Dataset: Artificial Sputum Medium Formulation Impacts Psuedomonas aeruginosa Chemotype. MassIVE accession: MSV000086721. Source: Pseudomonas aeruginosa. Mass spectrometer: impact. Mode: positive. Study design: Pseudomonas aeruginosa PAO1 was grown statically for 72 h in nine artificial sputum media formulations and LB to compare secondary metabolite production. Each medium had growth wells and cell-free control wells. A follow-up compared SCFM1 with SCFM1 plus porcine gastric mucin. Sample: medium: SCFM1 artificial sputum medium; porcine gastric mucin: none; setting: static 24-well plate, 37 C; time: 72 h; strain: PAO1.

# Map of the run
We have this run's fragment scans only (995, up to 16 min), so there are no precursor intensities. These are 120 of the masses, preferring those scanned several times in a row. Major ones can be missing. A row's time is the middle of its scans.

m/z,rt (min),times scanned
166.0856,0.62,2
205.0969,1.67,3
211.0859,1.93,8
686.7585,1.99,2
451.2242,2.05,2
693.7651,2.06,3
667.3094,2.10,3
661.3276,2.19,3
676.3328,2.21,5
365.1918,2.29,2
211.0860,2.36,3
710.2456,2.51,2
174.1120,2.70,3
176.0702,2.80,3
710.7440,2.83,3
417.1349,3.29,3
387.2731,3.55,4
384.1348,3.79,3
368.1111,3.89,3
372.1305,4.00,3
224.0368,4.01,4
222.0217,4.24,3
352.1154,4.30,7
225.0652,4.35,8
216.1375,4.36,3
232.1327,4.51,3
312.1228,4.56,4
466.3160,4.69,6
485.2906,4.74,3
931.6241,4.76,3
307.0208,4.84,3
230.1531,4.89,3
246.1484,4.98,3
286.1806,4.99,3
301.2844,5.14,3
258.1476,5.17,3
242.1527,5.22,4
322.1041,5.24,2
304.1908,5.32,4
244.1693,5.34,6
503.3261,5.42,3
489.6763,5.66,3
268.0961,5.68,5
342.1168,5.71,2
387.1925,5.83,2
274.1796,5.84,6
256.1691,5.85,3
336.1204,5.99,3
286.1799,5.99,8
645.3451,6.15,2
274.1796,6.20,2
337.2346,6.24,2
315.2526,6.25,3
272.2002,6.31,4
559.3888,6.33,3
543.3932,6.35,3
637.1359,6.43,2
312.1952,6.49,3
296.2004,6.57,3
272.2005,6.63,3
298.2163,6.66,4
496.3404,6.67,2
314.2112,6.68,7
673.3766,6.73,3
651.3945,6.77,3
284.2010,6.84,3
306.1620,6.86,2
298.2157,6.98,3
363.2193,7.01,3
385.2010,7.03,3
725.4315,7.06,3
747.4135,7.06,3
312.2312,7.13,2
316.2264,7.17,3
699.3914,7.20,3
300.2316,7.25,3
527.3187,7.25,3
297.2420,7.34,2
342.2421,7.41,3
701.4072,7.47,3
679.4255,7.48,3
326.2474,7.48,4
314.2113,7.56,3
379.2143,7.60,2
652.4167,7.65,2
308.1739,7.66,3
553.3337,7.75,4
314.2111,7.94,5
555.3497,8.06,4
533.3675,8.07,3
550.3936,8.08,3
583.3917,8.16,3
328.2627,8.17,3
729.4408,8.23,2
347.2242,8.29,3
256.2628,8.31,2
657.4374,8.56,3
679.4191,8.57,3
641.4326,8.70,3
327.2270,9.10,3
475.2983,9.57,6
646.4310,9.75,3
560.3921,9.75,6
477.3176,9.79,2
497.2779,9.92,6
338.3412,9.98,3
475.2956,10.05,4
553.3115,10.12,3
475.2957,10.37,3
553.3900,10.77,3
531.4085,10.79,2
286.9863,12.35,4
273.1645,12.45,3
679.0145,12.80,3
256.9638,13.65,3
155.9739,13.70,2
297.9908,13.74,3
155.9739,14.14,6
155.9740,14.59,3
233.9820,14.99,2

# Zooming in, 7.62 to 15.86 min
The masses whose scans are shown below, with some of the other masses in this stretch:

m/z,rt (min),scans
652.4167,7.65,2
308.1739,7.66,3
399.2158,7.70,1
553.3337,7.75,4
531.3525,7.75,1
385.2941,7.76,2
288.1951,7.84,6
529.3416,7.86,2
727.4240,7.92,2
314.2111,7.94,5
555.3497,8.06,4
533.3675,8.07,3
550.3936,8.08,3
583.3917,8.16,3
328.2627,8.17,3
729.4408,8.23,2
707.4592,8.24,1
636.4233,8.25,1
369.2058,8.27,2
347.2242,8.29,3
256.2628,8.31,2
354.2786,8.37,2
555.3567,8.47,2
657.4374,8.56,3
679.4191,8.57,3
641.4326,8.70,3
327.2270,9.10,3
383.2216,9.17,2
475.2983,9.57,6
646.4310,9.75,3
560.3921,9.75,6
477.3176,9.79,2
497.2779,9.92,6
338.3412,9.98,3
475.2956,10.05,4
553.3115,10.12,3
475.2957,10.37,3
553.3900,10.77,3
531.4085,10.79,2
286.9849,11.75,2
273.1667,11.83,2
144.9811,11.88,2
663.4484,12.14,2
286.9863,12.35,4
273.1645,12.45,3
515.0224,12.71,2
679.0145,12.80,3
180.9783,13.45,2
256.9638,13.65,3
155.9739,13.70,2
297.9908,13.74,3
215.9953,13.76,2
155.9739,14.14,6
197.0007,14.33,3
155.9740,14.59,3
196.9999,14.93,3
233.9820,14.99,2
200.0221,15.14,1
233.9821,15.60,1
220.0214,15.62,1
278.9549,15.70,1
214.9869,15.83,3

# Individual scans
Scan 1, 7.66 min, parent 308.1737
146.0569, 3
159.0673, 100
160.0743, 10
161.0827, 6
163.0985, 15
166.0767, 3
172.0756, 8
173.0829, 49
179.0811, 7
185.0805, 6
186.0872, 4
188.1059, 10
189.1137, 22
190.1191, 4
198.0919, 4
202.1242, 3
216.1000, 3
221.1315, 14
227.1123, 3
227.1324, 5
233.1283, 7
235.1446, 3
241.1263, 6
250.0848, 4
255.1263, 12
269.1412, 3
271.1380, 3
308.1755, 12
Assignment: Ion formula probably C19H22N3O+. A better scan would help confirm this.
Assigned peaks:
  308.1755 precursor
  221.1315 C17H17+ (loss of C2H5N3O)
  189.1137 C12H15NO+•
  188.1059 C12H14NO+
  173.0829 C11H11NO+•
  172.0756 C11H10NO+
  163.0985 C10H13NO+•
  160.0743 C10H10NO+
  159.0673 C10H9NO+•

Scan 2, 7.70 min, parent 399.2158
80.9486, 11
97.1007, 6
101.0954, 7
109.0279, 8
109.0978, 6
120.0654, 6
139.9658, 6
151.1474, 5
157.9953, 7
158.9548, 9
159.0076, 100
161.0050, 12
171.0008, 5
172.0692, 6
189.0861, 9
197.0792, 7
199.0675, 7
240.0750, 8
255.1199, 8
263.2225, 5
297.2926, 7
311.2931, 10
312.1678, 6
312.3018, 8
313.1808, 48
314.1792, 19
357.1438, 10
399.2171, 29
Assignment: Ion formula probably C24H31O5+.

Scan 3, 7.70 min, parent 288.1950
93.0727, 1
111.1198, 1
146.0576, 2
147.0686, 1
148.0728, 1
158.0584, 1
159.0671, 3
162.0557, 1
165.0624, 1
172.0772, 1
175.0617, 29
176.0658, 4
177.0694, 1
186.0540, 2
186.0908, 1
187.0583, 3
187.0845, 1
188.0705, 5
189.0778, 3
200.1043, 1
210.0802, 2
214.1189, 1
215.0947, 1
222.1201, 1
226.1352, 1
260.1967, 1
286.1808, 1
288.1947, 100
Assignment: Composition C18H26NO2+; not identified further. A better scan would help confirm this.
Assigned peaks:
  288.1947 precursor
  188.0705 C11H10NO2+
  186.0908 C12H12NO+
  175.0617 C10H9NO2+•
  159.0671 C10H9NO+•

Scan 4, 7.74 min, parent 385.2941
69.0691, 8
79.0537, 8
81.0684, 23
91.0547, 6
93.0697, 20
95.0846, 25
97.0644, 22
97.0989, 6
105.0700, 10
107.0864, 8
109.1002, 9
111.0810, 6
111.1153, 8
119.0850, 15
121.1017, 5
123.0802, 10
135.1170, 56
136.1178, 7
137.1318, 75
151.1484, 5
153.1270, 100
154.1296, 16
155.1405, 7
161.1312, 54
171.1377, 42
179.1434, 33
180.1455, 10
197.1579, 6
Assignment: Ion formula probably C22H41O5+.
Assigned peaks:
  179.1434 C12H19O+
  171.1377 C10H19O2+
  161.1312 C12H17+
  153.1270 C10H17O+
  151.1484 C11H19+
  137.1318 C10H17+
  135.1170 C10H15+
  123.0802 C8H11O+
  121.1017 C9H13+
  119.0850 C9H11+
  111.0810 C7H11O+
  109.1002 C8H13+
  105.0700 C8H9+
  97.0644 C6H9O+
  95.0846 C7H11+
  93.0697 C7H9+
  91.0547 C7H7+
  79.0537 C6H7+
  69.0691 C5H9+

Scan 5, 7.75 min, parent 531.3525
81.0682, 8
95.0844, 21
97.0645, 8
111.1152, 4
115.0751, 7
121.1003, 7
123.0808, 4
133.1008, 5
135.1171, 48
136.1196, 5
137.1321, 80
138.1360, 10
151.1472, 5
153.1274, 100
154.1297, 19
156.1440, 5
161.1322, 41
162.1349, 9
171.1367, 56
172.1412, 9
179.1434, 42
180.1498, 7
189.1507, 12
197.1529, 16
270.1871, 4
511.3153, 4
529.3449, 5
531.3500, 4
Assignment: Likely formula C28H50O9 ([M+H]+, ion C28H51O9+). Likely class: Fatty Acyls.
Assigned peaks:
  197.1529 C12H21O2+
  179.1434 C12H19O+
  171.1367 C10H19O2+
  161.1322 C12H17+
  153.1274 C10H17O+
  151.1472 C11H19+
  137.1321 C10H17+
  135.1171 C10H15+
  133.1008 C10H13+
  121.1003 C9H13+
  115.0751 C6H11O2+
  97.0645 C6H9O+
  95.0844 C7H11+

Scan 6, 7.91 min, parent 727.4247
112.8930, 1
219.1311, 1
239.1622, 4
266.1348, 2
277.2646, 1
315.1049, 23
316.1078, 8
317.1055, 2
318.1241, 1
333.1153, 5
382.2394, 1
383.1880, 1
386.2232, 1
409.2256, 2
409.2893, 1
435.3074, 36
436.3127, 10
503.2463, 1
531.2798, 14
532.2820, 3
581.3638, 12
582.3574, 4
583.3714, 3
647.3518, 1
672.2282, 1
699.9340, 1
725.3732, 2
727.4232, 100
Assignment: Likely formula C36H64O13 ([M+Na]+, ion C36H64NaO13+). A better scan would help confirm this.
Assigned peaks:
  727.4232 precursor
  581.3638 C30H54NaO9+
  531.2798 C26H43O11+
  317.1055 C10H21O11+

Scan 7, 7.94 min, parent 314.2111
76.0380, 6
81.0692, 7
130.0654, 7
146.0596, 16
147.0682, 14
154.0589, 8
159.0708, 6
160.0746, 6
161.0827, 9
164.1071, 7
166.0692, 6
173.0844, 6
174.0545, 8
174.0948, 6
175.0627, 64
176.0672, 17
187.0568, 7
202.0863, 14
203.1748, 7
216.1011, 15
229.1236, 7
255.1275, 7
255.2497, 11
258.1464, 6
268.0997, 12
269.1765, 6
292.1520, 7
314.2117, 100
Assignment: Likely formula C20H27NO2 ([M+H]+, ion C20H28NO2+).
Structure candidates for C20H27NO2 [M+H]+, most likely first:
  1-hydroxy-2-[(Z)-undec-4-enyl]quinolin-4-one, CCCCCCC=CCCCc1cc(=O)c2ccccc2n1O (0.32)
  2-((Z)-undec-4'-enyl)-4-hydroxyquinoline N-oxide, CCCCCCC=CCCCc1cc(O)c2ccccc2[n+]1[O-] (0.05)
  not listed (0.63)
Assigned peaks:
  314.2117 precursor
  258.1464 C16H20NO2+ (loss of C4H8)
  216.1011 C13H14NO2+ (loss of C7H14)
  202.0863 C12H12NO2+
  175.0627 C10H9NO2+•
  174.0545 C10H8NO2+
  164.1071 C10H14NO+
  161.0827 C10H11NO+•
  160.0746 C10H10NO+
  147.0682 C9H9NO+•
  146.0596 C9H8NO+
  130.0654 C9H8N+
  81.0692 C6H9+

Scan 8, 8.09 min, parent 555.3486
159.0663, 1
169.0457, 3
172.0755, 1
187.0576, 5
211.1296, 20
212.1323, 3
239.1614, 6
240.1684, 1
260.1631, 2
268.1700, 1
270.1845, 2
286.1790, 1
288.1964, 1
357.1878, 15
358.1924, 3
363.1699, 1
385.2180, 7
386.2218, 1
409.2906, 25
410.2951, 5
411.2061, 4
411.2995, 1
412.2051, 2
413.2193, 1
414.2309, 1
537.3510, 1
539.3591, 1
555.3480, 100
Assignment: Tentatively CCCCCCCCCC(CC(=O)O)OC(=O)CC(CCCCCCC)OC1OC(C)C(O)C(O)C1O or a related isomer (C28H52O9, [M+Na]+).
Structure candidates for C28H52O9 [M+Na]+, most likely first:
  CCCCCCCCCC(CC(=O)O)OC(=O)CC(CCCCCCC)OC1OC(C)C(O)C(O)C1O (0.40)
  CCCCCCCCCC(CC(=O)OC(CCCCCCC)CC(=O)O)OC1OC(C)C(O)C(O)C1O (0.15)
  not listed (0.45)
Assigned peaks:
  555.3480 precursor
  409.2906 C22H42NaO5+
  385.2180 C18H34NaO7+
  239.1614 C12H24NaO3+
  211.1296 C10H20NaO3+
  187.0576 C6H12NaO5+
  169.0457 C6H10NaO4+

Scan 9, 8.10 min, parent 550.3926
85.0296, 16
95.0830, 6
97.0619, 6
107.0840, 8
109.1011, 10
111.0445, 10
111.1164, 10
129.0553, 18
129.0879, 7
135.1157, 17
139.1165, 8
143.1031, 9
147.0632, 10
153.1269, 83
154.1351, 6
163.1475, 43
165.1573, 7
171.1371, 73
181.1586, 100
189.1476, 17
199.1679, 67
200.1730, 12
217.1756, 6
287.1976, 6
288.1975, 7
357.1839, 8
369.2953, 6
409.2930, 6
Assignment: Comes out with scan 8, and together they fit one molecule, C28H52O9, as [M+Na]+ there and [M+NH4]+ here. The ion is then C28H56NO9+.
Structure candidates for C28H52O9 [M+NH4]+, most likely first:
  CCCCCCCCCC(CC(=O)OC(CCCCCCC)CC(=O)O)OC1OC(C)C(O)C(O)C1O (0.26)
  CCCCCCCCCC(CC(=O)O)OC(=O)CC(CCCCCCC)OC1OC(C)C(O)C(O)C1O (0.25)
  not listed (0.49)
Assigned peaks:
  199.1679 C12H23O2+
  189.1476 C10H21O3+
  181.1586 C12H21O+
  171.1371 C10H19O2+
  163.1475 C12H19+
  153.1269 C10H17O+
  135.1157 C10H15+
  111.1164 C8H15+
  111.0445 C6H7O2+
  109.1011 C8H13+

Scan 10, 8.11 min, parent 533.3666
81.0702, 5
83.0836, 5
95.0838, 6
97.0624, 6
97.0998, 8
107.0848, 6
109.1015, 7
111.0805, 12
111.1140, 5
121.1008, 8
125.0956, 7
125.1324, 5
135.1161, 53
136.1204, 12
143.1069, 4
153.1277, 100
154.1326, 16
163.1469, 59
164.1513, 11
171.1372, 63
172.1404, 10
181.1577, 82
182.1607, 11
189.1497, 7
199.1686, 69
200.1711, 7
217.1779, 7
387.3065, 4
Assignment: Elutes with scan 8, and together they fit one molecule, C28H52O9, as [M+Na]+ there and [M+H]+ here. From this scan alone: Tentatively CCCCCCCCCC(CC(=O)OC(CCCCCCC)CC(=O)O)OC1OC(C)C(O)C(O)C1O or a related isomer (C28H52O9, [M+H]+).
Structure candidates for C28H52O9 [M+H]+, most likely first:
  CCCCCCCCCC(CC(=O)OC(CCCCCCC)CC(=O)O)OC1OC(C)C(O)C(O)C1O (0.26)
  CCCCCCCCCC(CC(=O)O)OC(=O)CC(CCCCCCC)OC1OC(C)C(O)C(O)C1O (0.18)
  not listed (0.56)
Assigned peaks:
  217.1779 C12H25O3+
  199.1686 C12H23O2+
  181.1577 C12H21O+
  171.1372 C10H19O2+
  163.1469 C12H19+
  153.1277 C10H17O+
  143.1069 C8H15O2+
  135.1161 C10H15+
  125.1324 C9H17+
  125.0956 C8H13O+
  121.1008 C9H13+
  111.0805 C7H11O+
  109.1015 C8H13+
  107.0848 C8H11+
  81.0702 C6H9+

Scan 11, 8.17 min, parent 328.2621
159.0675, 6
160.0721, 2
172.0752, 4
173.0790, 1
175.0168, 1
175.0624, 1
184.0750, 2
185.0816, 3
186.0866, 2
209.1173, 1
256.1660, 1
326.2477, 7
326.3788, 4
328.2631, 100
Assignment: Ion formula probably C22H34NO+. A better scan would help confirm this.

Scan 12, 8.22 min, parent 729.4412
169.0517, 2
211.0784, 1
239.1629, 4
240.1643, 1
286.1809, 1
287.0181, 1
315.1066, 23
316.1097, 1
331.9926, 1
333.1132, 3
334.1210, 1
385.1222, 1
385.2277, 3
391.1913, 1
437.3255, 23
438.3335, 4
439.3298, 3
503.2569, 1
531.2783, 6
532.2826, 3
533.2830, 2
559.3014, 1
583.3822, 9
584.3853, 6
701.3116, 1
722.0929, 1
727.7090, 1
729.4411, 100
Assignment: Likely formula C36H66O13 ([M+Na]+, ion C36H66NaO13+).
Structure candidates for C36H66O13 [M+Na]+, most likely first:
  CCCCCCCCCC(CC(=O)O)OC(=O)CC(CCCCCCCCC)OC1OC(C)C(O)C(O)C1OC1OC(C)C(O)C(O)C1O (0.48)
  not listed (0.52)
Assigned peaks:
  729.4411 precursor
  438.3335 C26H46O5+•
  437.3255 C26H45O5+
  333.1132 C12H22NaO9+
  315.1066 C14H19O8+
  239.1629 C14H23O3+

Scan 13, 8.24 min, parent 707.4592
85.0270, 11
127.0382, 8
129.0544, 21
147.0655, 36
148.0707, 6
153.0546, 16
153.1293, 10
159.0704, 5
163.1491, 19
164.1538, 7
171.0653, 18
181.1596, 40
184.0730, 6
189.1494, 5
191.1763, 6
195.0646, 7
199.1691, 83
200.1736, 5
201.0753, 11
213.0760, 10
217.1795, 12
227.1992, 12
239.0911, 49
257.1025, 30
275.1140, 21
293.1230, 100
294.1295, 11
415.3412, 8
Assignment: Elutes with scan 12, and together they fit one molecule, C36H66O13, as [M+Na]+ there and [M+H]+ here. Tentatively CCCCCCCCCC(CC(=O)O)OC(=O)CC(CCCCCCCCC)OC1OC(C)C(O)C(O)C1OC1OC(C)C(O)C(O)C1O or a related isomer (C36H66O13, [M+H]+).
Structure candidates for C36H66O13 [M+H]+, most likely first:
  CCCCCCCCCC(CC(=O)O)OC(=O)CC(CCCCCCCCC)OC1OC(C)C(O)C(O)C1OC1OC(C)C(O)C(O)C1O (0.14)
  not listed (0.86)
Assigned peaks:
  415.3412 C24H47O5+
  293.1230 C12H21O8+
  257.1025 C12H17O6+
  239.0911 C12H15O5+
  227.1992 C14H27O2+
  217.1795 C12H25O3+
  213.0760 C10H13O5+
  201.0753 C9H13O5+
  199.1691 C12H23O2+
  195.0646 C10H11O4+
  171.0653 C8H11O4+
  153.0546 C8H9O3+
  147.0655 C6H11O4+
  129.0544 C6H9O3+
  127.0382 C6H7O3+

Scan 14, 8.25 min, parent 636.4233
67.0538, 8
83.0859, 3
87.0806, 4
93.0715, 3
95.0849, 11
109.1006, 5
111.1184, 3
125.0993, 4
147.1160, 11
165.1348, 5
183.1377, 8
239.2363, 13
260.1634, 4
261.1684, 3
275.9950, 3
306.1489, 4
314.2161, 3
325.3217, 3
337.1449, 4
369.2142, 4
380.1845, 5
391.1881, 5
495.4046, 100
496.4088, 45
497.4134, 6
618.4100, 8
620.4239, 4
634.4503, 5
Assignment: A weak lead: PE 27:1;O, C32H62NO9P, [M+H]+.
Assigned peaks:
  618.4100 C32H61NO8P+ (loss of H2O)
  495.4046 C30H55O5+
  391.1881 C18H32O7P+
  306.1489 C20H20NO2+
  239.2363 C16H31O+
  183.1377 C11H19O2+
  147.1160 C11H15+
  109.1006 C8H13+
  95.0849 C7H11+
  67.0538 C5H7+

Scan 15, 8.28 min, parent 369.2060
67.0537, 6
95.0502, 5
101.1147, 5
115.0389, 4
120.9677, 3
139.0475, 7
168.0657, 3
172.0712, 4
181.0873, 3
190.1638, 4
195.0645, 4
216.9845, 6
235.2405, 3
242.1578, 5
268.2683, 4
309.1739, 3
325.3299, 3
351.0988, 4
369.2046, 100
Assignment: Ion formula probably C18H34NaO4S+. Another ion of the same compound would help confirm this.

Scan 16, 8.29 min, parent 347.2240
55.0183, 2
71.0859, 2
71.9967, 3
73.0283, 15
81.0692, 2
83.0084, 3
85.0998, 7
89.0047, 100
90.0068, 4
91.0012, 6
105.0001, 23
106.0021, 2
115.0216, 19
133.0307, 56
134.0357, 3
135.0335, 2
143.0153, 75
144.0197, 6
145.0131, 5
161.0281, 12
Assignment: Tentatively 3-(3-dodecoxy-3-oxopropyl)sulfanylpropanoic acid, CCCCCCCCCCCCOC(=O)CCSCCC(=O)O or a related isomer (C18H34O4S, [M+H]+).
Assigned peaks:
  143.0153 C6H7O2S+
  133.0307 C5H9O2S+
  115.0216 C5H7OS+
  105.0001 C3H5O2S+
  89.0047 C3H5OS+
  73.0283 C3H5O2+

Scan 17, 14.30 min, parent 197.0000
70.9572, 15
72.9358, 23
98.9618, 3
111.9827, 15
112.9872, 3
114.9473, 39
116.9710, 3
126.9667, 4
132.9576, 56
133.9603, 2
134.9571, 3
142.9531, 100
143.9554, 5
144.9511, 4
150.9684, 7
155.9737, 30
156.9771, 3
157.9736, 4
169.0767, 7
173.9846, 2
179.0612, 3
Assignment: Likely inorganic or metal-containing ion.

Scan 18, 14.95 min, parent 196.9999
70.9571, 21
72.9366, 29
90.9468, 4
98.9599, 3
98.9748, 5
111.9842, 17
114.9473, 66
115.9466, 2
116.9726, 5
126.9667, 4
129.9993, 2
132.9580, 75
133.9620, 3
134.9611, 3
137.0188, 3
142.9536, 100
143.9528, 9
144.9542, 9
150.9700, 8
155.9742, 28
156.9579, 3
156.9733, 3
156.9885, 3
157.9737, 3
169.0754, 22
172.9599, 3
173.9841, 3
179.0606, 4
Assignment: Likely inorganic or metal-containing ion.

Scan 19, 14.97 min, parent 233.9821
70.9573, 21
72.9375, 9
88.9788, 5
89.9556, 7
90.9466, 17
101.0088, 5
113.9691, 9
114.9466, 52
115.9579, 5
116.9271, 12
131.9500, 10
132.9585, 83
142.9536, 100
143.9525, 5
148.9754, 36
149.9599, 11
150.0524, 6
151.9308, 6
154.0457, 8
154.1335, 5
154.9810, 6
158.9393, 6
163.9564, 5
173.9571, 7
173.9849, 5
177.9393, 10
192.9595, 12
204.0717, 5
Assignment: Likely inorganic or metal-containing ion.

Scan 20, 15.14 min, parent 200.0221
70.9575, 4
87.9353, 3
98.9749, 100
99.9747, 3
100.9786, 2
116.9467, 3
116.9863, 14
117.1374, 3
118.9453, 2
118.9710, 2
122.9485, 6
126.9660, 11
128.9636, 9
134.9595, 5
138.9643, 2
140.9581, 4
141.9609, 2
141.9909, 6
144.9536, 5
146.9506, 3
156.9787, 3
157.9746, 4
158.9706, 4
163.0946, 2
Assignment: Likely inorganic or metal-containing ion.

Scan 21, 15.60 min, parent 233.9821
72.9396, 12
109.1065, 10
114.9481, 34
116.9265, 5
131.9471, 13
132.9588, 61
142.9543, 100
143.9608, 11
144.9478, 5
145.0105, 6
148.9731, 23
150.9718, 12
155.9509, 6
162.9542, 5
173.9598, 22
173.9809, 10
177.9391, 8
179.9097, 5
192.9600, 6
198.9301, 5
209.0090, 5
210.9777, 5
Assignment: Likely inorganic or metal-containing ion.

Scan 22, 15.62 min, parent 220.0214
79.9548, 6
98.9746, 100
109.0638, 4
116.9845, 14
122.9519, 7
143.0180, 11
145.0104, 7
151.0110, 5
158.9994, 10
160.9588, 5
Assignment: Likely inorganic or metal-containing ion.

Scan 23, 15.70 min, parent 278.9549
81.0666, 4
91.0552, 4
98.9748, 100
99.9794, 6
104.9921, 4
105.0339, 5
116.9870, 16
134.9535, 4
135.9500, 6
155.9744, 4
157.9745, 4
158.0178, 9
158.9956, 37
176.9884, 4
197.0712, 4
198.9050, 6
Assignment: Likely inorganic or metal-containing ion. A better scan would help confirm this.

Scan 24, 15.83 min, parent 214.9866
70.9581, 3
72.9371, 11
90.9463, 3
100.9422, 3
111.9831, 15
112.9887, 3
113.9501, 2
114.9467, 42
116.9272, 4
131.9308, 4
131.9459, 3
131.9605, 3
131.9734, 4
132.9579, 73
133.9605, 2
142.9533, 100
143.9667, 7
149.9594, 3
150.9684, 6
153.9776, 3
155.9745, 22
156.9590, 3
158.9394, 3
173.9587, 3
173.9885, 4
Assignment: Likely inorganic or metal-containing ion.

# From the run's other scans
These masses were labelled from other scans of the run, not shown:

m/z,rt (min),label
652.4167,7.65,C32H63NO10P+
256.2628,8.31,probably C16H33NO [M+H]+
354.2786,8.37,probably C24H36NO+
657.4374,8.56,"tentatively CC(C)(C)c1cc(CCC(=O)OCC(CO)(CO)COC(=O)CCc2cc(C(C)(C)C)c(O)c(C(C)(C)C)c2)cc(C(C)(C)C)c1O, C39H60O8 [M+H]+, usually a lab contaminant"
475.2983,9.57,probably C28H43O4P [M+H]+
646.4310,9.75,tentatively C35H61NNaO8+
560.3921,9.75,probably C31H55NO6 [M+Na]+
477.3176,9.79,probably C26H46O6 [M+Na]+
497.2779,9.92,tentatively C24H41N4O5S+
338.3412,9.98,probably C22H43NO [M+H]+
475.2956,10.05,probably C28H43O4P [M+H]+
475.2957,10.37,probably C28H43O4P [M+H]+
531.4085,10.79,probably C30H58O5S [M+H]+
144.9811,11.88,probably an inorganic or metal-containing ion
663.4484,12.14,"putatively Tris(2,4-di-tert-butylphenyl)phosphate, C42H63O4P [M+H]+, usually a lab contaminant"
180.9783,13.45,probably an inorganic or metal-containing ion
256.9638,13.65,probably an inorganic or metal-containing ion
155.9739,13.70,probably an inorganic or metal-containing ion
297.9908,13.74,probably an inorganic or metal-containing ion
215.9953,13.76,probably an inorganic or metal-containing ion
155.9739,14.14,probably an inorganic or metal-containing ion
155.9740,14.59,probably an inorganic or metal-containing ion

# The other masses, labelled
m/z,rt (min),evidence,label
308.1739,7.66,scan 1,tentatively C19H22N3O+
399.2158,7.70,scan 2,tentatively C24H31O5+
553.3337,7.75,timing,probably [M+Na]+ of the molecule that gives 531.3525 (C28H50O9)
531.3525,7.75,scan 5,probably C28H50O9 [M+H]+
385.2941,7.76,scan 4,tentatively C22H41O5+
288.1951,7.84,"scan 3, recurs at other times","probably C18H26NO2+ (perhaps background, or a peak's tail)"
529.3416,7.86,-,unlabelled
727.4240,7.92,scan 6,probably C36H64O13 [M+Na]+
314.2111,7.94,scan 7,probably C20H27NO2 [M+H]+
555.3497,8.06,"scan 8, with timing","tentatively CCCCCCCCCC(CC(=O)O)OC(=O)CC(CCCCCCC)OC1OC(C)C(O)C(O)C1O or an isomer, C28H52O9 [M+Na]+, though it may just be [M+Na]+ of the molecule that gives 533.3675 (C28H52O9)"
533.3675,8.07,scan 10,"tentatively CCCCCCCCCC(CC(=O)OC(CCCCCCC)CC(=O)O)OC1OC(C)C(O)C(O)C1O or an isomer, C28H52O9 [M+H]+"
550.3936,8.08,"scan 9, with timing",probably [M+NH4]+ of the molecule that gives 533.3675 (C28H52O9)
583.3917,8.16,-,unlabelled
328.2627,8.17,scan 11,tentatively C22H34NO+
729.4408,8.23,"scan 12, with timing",probably [M+Na]+ of the molecule that gives 707.4592 (C36H66O13)
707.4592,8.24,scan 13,"tentatively CCCCCCCCCC(CC(=O)O)OC(=O)CC(CCCCCCCCC)OC1OC(C)C(O)C(O)C1OC1OC(C)C(O)C(O)C1O or an isomer, C36H66O13 [M+H]+"
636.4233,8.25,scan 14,"tentatively PE 27:1;O, C32H62NO9P [M+H]+"
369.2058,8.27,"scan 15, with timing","probably [M+Na]+ of the molecule that gives 347.2242 (C18H34O4S), usually a lab contaminant"
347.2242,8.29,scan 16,"tentatively 3-(3-dodecoxy-3-oxopropyl)sulfanylpropanoic acid or an isomer, C18H34O4S [M+H]+, usually a lab contaminant"
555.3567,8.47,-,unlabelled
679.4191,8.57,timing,"probably [M+Na]+ of the molecule that gives 657.4374 (C39H60O8), usually a lab contaminant"
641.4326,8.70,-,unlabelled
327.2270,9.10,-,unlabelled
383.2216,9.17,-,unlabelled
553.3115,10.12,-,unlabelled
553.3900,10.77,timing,probably [M+Na]+ of the molecule that gives 531.4085 (C30H58O5S)
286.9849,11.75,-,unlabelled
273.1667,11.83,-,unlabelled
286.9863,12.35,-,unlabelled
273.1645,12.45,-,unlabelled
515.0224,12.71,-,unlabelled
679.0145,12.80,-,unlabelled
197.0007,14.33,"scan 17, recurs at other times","probably an inorganic or metal-containing ion (perhaps background, or a peak's tail)"
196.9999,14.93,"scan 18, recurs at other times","probably an inorganic or metal-containing ion (perhaps background, or a peak's tail)"
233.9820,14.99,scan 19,probably an inorganic or metal-containing ion
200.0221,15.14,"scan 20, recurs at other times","probably an inorganic or metal-containing ion (perhaps background, or a peak's tail)"
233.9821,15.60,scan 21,probably an inorganic or metal-containing ion
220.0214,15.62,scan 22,probably an inorganic or metal-containing ion
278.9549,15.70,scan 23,probably an inorganic or metal-containing ion
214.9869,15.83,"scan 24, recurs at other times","probably an inorganic or metal-containing ion (perhaps background, or a peak's tail)"

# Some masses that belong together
- At 7.75 min, 2 masses probably come from one molecule, C28H50O9: 531.3525 [M+H]+ and 553.3337 [M+Na]+.
- At 8.07 min, 2 masses probably come from one molecule, tentatively CCCCCCCCCC(CC(=O)OC(CCCCCCC)CC(=O)O)OC1OC(C)C(O)C(O)C1O or an isomer (C28H52O9): 533.3675 [M+H]+ and 550.3936 [M+NH4]+.
- At 8.24 min, 2 masses probably come from one molecule, tentatively CCCCCCCCCC(CC(=O)O)OC(=O)CC(CCCCCCCCC)OC1OC(C)C(O)C(O)C1OC1OC(C)C(O)C(O)C1O or an isomer (C36H66O13): 707.4592 [M+H]+ and 729.4408 [M+Na]+.
- At 8.29 min, 2 masses probably come from one molecule, tentatively 3-(3-dodecoxy-3-oxopropyl)sulfanylpropanoic acid or an isomer (C18H34O4S), usually a lab contaminant: 347.2242 [M+H]+ and 369.2058 [M+Na]+.
- At 8.56 min, 2 masses probably come from one molecule, tentatively CC(C)(C)c1cc(CCC(=O)OCC(CO)(CO)COC(=O)CCc2cc(C(C)(C)C)c(O)c(C(C)(C)C)c2)cc(C(C)(C)C)c1O (C39H60O8), usually a lab contaminant: 657.4374 [M+H]+ and 679.4191 [M+Na]+.
- At 10.79 min, 2 masses probably come from one molecule, C30H58O5S: 531.4085 [M+H]+ and 553.3900 [M+Na]+.